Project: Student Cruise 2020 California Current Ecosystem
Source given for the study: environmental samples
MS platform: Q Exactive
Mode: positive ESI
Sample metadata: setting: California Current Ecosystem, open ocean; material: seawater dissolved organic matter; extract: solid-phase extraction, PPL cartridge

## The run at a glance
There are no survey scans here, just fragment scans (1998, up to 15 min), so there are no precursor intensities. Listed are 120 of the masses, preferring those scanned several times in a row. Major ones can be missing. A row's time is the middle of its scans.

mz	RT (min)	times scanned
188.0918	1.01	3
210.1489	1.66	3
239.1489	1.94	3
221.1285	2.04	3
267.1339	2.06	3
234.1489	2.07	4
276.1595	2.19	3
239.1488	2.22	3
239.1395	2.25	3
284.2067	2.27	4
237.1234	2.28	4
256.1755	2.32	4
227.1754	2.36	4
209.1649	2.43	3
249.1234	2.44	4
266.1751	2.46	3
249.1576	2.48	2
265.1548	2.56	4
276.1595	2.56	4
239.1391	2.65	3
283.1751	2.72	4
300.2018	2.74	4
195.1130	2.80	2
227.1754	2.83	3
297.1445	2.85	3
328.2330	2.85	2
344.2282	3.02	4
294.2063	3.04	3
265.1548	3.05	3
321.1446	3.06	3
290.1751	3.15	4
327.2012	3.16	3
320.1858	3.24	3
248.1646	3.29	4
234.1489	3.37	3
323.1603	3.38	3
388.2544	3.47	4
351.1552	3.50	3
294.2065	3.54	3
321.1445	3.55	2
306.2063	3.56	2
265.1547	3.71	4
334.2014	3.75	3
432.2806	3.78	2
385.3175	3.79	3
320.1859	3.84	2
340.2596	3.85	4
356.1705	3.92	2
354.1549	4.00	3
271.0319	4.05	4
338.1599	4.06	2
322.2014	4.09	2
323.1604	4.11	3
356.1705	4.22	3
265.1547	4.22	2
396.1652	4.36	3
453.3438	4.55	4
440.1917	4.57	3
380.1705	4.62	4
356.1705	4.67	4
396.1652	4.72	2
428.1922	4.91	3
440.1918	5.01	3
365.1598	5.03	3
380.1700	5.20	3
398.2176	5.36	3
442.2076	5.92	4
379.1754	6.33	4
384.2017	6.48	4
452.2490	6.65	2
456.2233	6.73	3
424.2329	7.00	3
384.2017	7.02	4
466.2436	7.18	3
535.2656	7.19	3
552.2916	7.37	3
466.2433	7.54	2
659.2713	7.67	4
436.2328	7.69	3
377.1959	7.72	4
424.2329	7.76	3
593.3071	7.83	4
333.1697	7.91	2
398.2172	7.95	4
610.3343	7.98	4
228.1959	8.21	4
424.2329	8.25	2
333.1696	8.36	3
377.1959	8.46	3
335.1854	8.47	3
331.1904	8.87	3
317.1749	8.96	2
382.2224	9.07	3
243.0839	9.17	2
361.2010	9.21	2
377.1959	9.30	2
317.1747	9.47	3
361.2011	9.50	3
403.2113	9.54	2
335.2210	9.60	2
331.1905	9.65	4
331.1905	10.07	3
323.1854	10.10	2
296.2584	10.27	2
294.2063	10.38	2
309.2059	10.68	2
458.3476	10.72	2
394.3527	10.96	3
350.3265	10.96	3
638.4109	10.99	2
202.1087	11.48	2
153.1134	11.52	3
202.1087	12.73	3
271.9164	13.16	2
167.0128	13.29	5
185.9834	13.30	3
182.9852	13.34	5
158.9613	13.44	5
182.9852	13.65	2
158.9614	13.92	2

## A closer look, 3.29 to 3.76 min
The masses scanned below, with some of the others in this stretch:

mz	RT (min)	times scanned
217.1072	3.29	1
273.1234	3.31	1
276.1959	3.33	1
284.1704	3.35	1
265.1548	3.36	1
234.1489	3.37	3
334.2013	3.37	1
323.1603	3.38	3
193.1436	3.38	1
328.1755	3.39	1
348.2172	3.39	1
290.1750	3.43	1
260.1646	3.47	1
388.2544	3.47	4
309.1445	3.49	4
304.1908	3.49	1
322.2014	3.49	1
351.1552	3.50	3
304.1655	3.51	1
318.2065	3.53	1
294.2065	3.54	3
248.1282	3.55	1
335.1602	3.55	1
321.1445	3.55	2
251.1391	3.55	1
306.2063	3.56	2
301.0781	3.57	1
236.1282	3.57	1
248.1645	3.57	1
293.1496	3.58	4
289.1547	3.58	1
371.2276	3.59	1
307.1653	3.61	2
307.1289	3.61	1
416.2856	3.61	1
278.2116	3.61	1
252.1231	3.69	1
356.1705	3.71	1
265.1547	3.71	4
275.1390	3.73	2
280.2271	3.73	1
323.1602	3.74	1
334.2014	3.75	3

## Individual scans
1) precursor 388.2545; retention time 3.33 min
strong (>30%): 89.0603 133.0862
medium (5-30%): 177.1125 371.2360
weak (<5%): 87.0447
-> Tentatively Octaethylene glycol, OCCOCCOCCOCCOCCOCCOCCOCCO (C16H34O9, [M+NH4]+). Class: Organooxygen compounds.
Candidates for C16H34O9 [M+NH4]+, with the chance of each:
  59% Octaethylene glycol, OCCOCCOCCOCCOCCOCCOCCOCCO
  41% other
Peak assignments:
  87.0447 = C4H7O2+
  89.0603 = C4H9O2+
  133.0862 = C6H13O3+
  177.1125 = C8H17O4+

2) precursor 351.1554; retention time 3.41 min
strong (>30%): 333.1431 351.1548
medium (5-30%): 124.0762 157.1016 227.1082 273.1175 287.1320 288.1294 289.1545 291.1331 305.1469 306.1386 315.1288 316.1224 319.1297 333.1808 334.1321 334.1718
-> Tentative composition C17H23N2O6+. This scan alone may not settle the call.

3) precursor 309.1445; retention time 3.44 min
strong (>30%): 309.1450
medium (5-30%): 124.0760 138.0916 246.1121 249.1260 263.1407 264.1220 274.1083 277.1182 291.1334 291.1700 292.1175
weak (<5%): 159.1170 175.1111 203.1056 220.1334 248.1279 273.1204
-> Composition C15H21N2O5+; not identified further.
Peak assignments:
  124.0760 = C7H10NO+
  138.0916 = C8H12NO+
  159.1170 = C12H15+
  220.1334 = C13H18NO2+ (C2H3NO3 lost)
  248.1279 = C14H18NO3+ (CH3NO2 lost)
  263.1407 = C14H19N2O3+ (CH2O2 lost)
  274.1083 = C15H16NO4+ (H2O + NH3 lost)
  277.1182 = C14H17N2O4+ (CH4O lost)
  309.1450 = precursor

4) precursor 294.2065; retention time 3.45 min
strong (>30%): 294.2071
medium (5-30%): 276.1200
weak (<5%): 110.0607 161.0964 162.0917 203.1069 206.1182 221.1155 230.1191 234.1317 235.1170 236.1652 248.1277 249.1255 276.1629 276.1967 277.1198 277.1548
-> Tentative composition C17H28NO3+.

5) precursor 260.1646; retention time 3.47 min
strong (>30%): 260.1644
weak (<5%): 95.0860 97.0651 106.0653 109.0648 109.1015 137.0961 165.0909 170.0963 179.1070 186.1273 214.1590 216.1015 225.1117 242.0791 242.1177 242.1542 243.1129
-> Composition C16H22NO2+; not identified further.
Peak assignments:
  95.0860 = C7H11+
  97.0651 = C6H9O+
  106.0653 = C7H8N+
  109.0648 = C7H9O+
  109.1015 = C8H13+
  137.0961 = C9H13O+
  165.0909 = C10H13O2+ (C6H9N lost)
  170.0963 = C12H12N+ (C4H10O2 lost)
  179.1070 = C11H15O2+ (C5H7N lost)
  214.1590 = C15H20N+ (CH2O2 lost)
  242.1542 = C16H20NO+ (H2O lost)
  260.1644 = precursor

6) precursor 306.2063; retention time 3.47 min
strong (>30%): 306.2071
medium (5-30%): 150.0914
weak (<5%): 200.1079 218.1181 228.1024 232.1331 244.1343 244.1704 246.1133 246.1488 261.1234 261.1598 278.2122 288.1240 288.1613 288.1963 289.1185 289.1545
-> Composition C18H28NO3+; not identified further.
Peak assignments:
  150.0914 = C9H12NO+
  218.1181 = C13H16NO2+ (C5H12O lost)
  232.1331 = C14H18NO2+ (C4H10O lost)
  244.1343 = C15H18NO2+
  244.1704 = C16H22NO+ (C2H6O2 lost)
  246.1488 = C15H20NO2+ (C3H8O lost)
  278.2122 = C17H28NO2+ (CO lost)
  288.1963 = C18H26NO2+ (H2O lost)
  306.2071 = precursor

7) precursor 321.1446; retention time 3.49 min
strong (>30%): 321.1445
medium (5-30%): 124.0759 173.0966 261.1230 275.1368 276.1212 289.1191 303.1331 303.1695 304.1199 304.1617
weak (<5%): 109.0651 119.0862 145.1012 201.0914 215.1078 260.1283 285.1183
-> Composition C16H21N2O5+; not identified further.
Peak assignments:
  109.0651 = C7H9O+
  119.0862 = C9H11+
  124.0759 = C7H10NO+
  145.1012 = C11H13+
  173.0966 = C12H13O+
  201.0914 = C13H13O2+
  215.1078 = C14H15O2+
  260.1283 = C15H18NO3+ (CH3NO2 lost)
  289.1191 = C15H17N2O4+ (CH4O lost)
  304.1199 = C16H18NO5+ (NH3 lost)
  321.1445 = precursor

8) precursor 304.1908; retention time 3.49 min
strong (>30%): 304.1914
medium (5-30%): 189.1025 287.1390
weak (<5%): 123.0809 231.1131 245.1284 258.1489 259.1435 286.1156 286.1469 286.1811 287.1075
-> Composition C18H26NO3+; not identified further. This scan alone may not settle the call.

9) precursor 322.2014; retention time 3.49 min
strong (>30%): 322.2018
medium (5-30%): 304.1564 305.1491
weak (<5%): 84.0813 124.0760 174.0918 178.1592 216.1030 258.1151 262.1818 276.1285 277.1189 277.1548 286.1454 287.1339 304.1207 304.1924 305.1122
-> Tentative composition C18H28NO4+.

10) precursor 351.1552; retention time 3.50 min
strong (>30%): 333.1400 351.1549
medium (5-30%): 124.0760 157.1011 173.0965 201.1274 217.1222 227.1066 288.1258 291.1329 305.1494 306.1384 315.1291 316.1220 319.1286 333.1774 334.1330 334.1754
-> Tentative composition C17H23N2O6+. This scan alone may not settle the call.

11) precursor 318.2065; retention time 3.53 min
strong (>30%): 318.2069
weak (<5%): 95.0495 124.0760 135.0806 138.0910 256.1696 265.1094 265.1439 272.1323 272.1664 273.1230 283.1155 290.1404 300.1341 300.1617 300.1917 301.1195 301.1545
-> Tentative composition C19H28NO3+.

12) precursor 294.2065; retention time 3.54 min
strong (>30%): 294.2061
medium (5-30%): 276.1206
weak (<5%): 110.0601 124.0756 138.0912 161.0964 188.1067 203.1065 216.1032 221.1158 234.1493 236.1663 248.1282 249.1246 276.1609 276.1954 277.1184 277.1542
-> Tentative composition C17H28NO3+. This scan alone may not settle the call.

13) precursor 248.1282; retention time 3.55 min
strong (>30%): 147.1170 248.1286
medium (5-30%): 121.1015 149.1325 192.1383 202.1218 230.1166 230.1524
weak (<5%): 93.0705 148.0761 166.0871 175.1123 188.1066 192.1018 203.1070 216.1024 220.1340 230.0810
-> Composition C14H18NO3+; not identified further.
Peak assignments:
  93.0705 = C7H9+
  121.1015 = C9H13+
  147.1170 = C11H15+
  148.0761 = C9H10NO+
  149.1325 = C11H17+ (C3HNO3 lost)
  166.0871 = C9H12NO2+ (C5H6O lost)
  175.1123 = C12H15O+ (C2H3NO2 lost)
  188.1066 = C12H14NO+ (C2H4O2 lost)
  192.1018 = C11H14NO2+ (C3H4O lost)
  192.1383 = C12H18NO+ (C2O2 lost)
  203.1070 = C13H15O2+ (CH3NO lost)
  216.1024 = C13H14NO2+ (CH4O lost)
  220.1340 = C13H18NO2+ (CO lost)
  248.1286 = precursor

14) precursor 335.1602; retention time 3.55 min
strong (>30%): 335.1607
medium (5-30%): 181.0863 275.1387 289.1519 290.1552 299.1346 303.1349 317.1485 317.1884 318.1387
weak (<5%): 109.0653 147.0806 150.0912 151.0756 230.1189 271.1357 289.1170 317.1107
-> Tentative composition C17H23N2O5+.

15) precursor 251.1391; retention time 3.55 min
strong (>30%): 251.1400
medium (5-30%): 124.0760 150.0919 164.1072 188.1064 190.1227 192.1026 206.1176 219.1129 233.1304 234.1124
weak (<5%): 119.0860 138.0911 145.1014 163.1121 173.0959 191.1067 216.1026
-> Likely formula C13H18N2O3 ([M+H]+, ion C13H19N2O3+).
Peak assignments:
  119.0860 = C9H11+
  124.0760 = C7H10NO+
  138.0911 = C8H12NO+
  145.1014 = C11H13+
  150.0919 = C9H12NO+
  163.1121 = C11H15O+ (C2H4N2O2 lost)
  164.1072 = C10H14NO+ (C3H5NO2 lost)
  173.0959 = C12H13O+ (CH6N2O2 lost)
  190.1227 = C12H16NO+ (CH3NO2 lost)
  191.1067 = C12H15O2+ (CH4N2O lost)
  192.1026 = C11H14NO2+ (C2H5NO lost)
  206.1176 = C12H16NO2+ (CH3NO lost)
  216.1026 = C13H14NO2+ (H2O + NH3 lost)
  219.1129 = C12H15N2O2+ (CH4O lost)
  234.1124 = C13H16NO3+ (NH3 lost)
  251.1400 = precursor

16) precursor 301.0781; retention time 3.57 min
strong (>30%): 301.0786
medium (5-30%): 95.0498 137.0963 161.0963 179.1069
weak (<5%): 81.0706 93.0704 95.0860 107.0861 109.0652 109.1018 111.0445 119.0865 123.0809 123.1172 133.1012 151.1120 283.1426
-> Small ions: 137.0963 C9H13O+, 123.0809 C8H11O+, 111.0445 C6H7O2+, 109.0652 C7H9O+, 107.0861 C8H11+, 95.0860 C7H11+, 95.0498 C6H7O+, 93.0704 C7H9+, 81.0706 C6H9+.

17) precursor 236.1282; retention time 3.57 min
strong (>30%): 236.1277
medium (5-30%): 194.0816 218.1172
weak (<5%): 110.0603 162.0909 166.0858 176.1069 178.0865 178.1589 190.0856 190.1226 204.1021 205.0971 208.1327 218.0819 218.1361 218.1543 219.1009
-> Composition C13H18NO3+; not identified further.

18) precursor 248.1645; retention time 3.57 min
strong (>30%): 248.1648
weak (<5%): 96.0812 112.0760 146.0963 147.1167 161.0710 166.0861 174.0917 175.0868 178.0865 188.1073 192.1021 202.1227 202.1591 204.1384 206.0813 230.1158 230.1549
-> Composition C15H22NO2+; not identified further.
Candidates for C15H21NO2 [M+H]+, with the chance of each:
  9% Meperidine, CCOC(=O)C1(c2ccccc2)CCN(C)CC1
  5% CCOC(=O)C(C#N)=C1CC2CCC1(C)C2(C)C
  86% other
Peak assignments:
  96.0812 = C6H10N+
  112.0760 = C6H10NO+
  146.0963 = C10H12N+
  147.1167 = C11H15+
  166.0861 = C9H12NO2+ (C6H10 lost)
  174.0917 = C11H12NO+ (C4H10O lost)
  178.0865 = C10H12NO2+ (C5H10 lost)
  188.1073 = C12H14NO+ (C3H8O lost)
  192.1021 = C11H14NO2+ (C4H8 lost)
  202.1227 = C13H16NO+ (C2H6O lost)
  202.1591 = C14H20N+ (CH2O2 lost)
  204.1384 = C13H18NO+ (C2H4O lost)
  230.1549 = C15H20NO+ (H2O lost)
  248.1648 = precursor

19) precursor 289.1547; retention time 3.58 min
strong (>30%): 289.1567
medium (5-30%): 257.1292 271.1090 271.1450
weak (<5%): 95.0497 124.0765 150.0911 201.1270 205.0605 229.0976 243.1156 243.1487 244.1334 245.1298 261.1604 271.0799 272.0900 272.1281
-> Likely formula C16H20N2O3 ([M+H]+, ion C16H21N2O3+).
Peak assignments:
  95.0497 = C6H7O+
  124.0765 = C7H10NO+
  150.0911 = C9H12NO+
  205.0605 = C10H9N2O3+ (C6H12 lost)
  229.0976 = C13H13N2O2+ (C3H8O lost)
  244.1334 = C15H18NO2+ (CH3NO lost)
  245.1298 = C14H17N2O2+ (C2H4O lost)
  257.1292 = C15H17N2O2+ (CH4O lost)
  261.1604 = C15H21N2O2+ (CO lost)
  271.1450 = C16H19N2O2+ (H2O lost)
  272.1281 = C16H18NO3+ (NH3 lost)
  289.1567 = precursor

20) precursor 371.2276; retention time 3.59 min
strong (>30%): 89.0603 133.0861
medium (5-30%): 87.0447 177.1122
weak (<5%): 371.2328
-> [M+H]+ of C16H34O9: Octaethylene glycol, OCCOCCOCCOCCOCCOCCOCCOCCO. Class: Organooxygen compounds.
Candidates for C16H34O9 [M+H]+, with the chance of each:
  91% Octaethylene glycol, OCCOCCOCCOCCOCCOCCOCCOCCO
  9% other
Peak assignments:
  87.0447 = C4H7O2+
  89.0603 = C4H9O2+ (*CCOCCO)
  133.0861 = C6H13O3+ (*CCOCCOCCO)
  177.1122 = C8H17O4+ (*CCOCCOCCOCCO)
  371.2328 = precursor

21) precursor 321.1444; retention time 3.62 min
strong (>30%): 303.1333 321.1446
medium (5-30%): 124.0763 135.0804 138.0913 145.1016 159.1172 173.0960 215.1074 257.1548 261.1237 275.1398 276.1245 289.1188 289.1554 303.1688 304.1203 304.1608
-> Composition C16H21N2O5+; not identified further.
Peak assignments:
  124.0763 = C7H10NO+
  135.0804 = C9H11O+
  138.0913 = C8H12NO+
  145.1016 = C11H13+
  159.1172 = C12H15+
  173.0960 = C12H13O+
  215.1074 = C14H15O2+
  261.1237 = C14H17N2O3+ (C2H4O2 lost)
  275.1398 = C15H19N2O3+ (CH2O2 lost)
  276.1245 = C15H18NO4+ (CH3NO lost)
  289.1188 = C15H17N2O4+ (CH4O lost)
  321.1446 = precursor

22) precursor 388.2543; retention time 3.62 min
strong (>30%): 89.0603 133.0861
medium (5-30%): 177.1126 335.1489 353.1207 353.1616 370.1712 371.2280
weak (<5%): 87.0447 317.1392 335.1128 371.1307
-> [M+NH4]+ of C16H34O9, probably Octaethylene glycol, OCCOCCOCCOCCOCCOCCOCCOCCO. Class: Organooxygen compounds.
Candidates for C16H34O9 [M+NH4]+, with the chance of each:
  87% Octaethylene glycol, OCCOCCOCCOCCOCCOCCOCCOCCO
  13% other
Peak assignments:
  87.0447 = C4H7O2+
  89.0603 = C4H9O2+ (*CCOCCO)
  133.0861 = C6H13O3+ (*CCOCCOCCO)
  177.1126 = C8H17O4+ (*CCOCCOCCOCCO)
  371.2280 = C16H35O9+ (NH3 lost)

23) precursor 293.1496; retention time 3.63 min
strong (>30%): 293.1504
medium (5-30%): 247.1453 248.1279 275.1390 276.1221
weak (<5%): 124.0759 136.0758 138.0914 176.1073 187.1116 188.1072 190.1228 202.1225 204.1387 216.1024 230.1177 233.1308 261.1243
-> Likely formula C15H20N2O4 ([M+H]+, ion C15H21N2O4+).
Candidates for C15H20N2O4 [M+H]+, with the chance of each:
  6% Bripiodionen, CC(C)C1OC(=C2C(=O)C(CC(N)=O)N=C2O)C=CC1C
  5% Epiderstatin, CC1CC(C)C(O)=NC1=CC(=O)CC1CC(=O)N=C(O)C1
  89% other
Peak assignments:
  124.0759 = C7H10NO+
  136.0758 = C8H10NO+
  138.0914 = C8H12NO+
  176.1073 = C11H14NO+
  187.1116 = C13H15O+
  188.1072 = C12H14NO+
  190.1228 = C12H16NO+
  202.1225 = C13H16NO+ (C2H5NO3 lost)
  204.1387 = C13H18NO+ (C2H3NO3 lost)
  216.1024 = C13H14NO2+ (C2H7NO2 lost)
  230.1177 = C14H16NO2+ (CH5NO2 lost)
  247.1453 = C14H19N2O2+ (CH2O2 lost)
  248.1279 = C14H18NO3+ (CH3NO lost)
  261.1243 = C14H17N2O3+ (CH4O lost)
  275.1390 = C15H19N2O3+ (H2O lost)
  293.1504 = precursor

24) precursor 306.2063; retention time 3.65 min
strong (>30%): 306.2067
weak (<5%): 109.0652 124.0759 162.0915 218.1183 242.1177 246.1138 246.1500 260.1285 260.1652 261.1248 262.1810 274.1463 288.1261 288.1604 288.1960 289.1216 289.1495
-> Tentative composition C18H28NO3+.
Peak assignments:
  109.0652 = C7H9O+
  124.0759 = C7H10NO+
  162.0915 = C10H12NO+
  218.1183 = C13H16NO2+ (C5H12O lost)
  246.1500 = C15H20NO2+ (C3H8O lost)
  260.1652 = C16H22NO2+ (C2H6O lost)
  262.1810 = C16H24NO2+ (C2H4O lost)
  288.1960 = C18H26NO2+ (H2O lost)
  306.2067 = precursor

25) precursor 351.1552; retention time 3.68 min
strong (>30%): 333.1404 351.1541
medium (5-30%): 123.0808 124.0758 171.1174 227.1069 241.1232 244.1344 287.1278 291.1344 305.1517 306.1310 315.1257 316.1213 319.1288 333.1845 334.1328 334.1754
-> Composition C17H23N2O6+; not identified further. This scan alone may not settle the call.
Peak assignments:
  123.0808 = C8H11O+
  124.0758 = C7H10NO+
  171.1174 = C13H15+
  227.1069 = C15H15O2+
  241.1232 = C16H17O2+
  244.1344 = C15H18NO2+
  291.1344 = C15H19N2O4+ (C2H4O2 lost)
  305.1517 = C16H21N2O4+ (CH2O2 lost)
  319.1288 = C16H19N2O5+ (CH4O lost)
  351.1541 = precursor

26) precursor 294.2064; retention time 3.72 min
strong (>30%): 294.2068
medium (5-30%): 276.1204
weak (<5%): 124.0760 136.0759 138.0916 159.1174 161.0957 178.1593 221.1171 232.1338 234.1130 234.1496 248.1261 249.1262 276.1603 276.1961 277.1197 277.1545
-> Composition C17H28NO3+; not identified further.

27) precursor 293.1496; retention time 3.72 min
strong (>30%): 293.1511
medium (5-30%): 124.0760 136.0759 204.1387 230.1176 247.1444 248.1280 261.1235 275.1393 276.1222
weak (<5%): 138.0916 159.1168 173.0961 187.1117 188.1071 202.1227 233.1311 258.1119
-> Likely formula C15H20N2O4 ([M+H]+, ion C15H21N2O4+).
Candidates for C15H20N2O4 [M+H]+, with the chance of each:
  6% Bripiodionen, CC(C)C1OC(=C2C(=O)C(CC(N)=O)N=C2O)C=CC1C
  5% Epiderstatin, CC1CC(C)C(O)=NC1=CC(=O)CC1CC(=O)N=C(O)C1
  89% other
Peak assignments:
  124.0760 = C7H10NO+
  136.0759 = C8H10NO+
  138.0916 = C8H12NO+
  159.1168 = C12H15+
  173.0961 = C12H13O+
  187.1117 = C13H15O+
  188.1071 = C12H14NO+
  202.1227 = C13H16NO+ (C2H5NO3 lost)
  204.1387 = C13H18NO+ (C2H3NO3 lost)
  230.1176 = C14H16NO2+ (CH5NO2 lost)
  247.1444 = C14H19N2O2+ (CH2O2 lost)
  248.1280 = C14H18NO3+ (CH3NO lost)
  261.1235 = C14H17N2O3+ (CH4O lost)
  275.1393 = C15H19N2O3+ (H2O lost)
  293.1511 = precursor

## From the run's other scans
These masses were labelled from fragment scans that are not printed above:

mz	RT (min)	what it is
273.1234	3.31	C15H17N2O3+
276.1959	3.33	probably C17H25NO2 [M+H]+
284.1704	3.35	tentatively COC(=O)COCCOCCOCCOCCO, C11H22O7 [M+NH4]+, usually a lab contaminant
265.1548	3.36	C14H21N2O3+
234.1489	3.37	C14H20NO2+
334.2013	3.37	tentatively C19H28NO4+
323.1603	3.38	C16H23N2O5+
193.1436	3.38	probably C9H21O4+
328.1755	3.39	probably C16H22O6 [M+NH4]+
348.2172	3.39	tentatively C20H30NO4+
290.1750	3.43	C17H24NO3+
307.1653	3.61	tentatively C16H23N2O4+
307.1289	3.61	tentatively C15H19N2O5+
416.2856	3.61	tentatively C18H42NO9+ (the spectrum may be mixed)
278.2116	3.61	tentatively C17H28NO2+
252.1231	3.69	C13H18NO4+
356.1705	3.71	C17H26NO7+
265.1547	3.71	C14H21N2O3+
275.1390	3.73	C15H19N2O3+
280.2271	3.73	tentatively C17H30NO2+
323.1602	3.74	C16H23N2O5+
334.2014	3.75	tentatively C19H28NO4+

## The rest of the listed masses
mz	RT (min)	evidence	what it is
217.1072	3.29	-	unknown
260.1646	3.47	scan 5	C16H22NO2+
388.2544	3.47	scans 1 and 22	likely Octaethylene glycol, C16H34O9 [M+NH4]+, usually a lab contaminant
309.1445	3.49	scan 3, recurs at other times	C15H21N2O5+ (perhaps background, or a peak's tail)
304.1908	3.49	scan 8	probably C18H26NO3+
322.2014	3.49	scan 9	tentatively C18H28NO4+
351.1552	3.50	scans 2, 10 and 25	tentatively C17H23N2O6+
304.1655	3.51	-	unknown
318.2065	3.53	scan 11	tentatively C19H28NO3+
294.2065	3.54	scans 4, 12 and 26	tentatively C17H28NO3+
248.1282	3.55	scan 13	C14H18NO3+
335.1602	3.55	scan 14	tentatively C17H23N2O5+
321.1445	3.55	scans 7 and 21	C16H21N2O5+
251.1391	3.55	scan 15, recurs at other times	probably C13H18N2O3 [M+H]+ (perhaps background, or a peak's tail)
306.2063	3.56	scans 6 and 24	C18H28NO3+
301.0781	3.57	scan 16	unknown
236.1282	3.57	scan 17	probably C13H18NO3+
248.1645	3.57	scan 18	C15H22NO2+
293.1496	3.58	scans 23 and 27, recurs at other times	probably C15H20N2O4 [M+H]+ (perhaps background, or a peak's tail)
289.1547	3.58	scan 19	probably C16H20N2O3 [M+H]+
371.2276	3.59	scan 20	Octaethylene glycol, C16H34O9 [M+H]+, usually a lab contaminant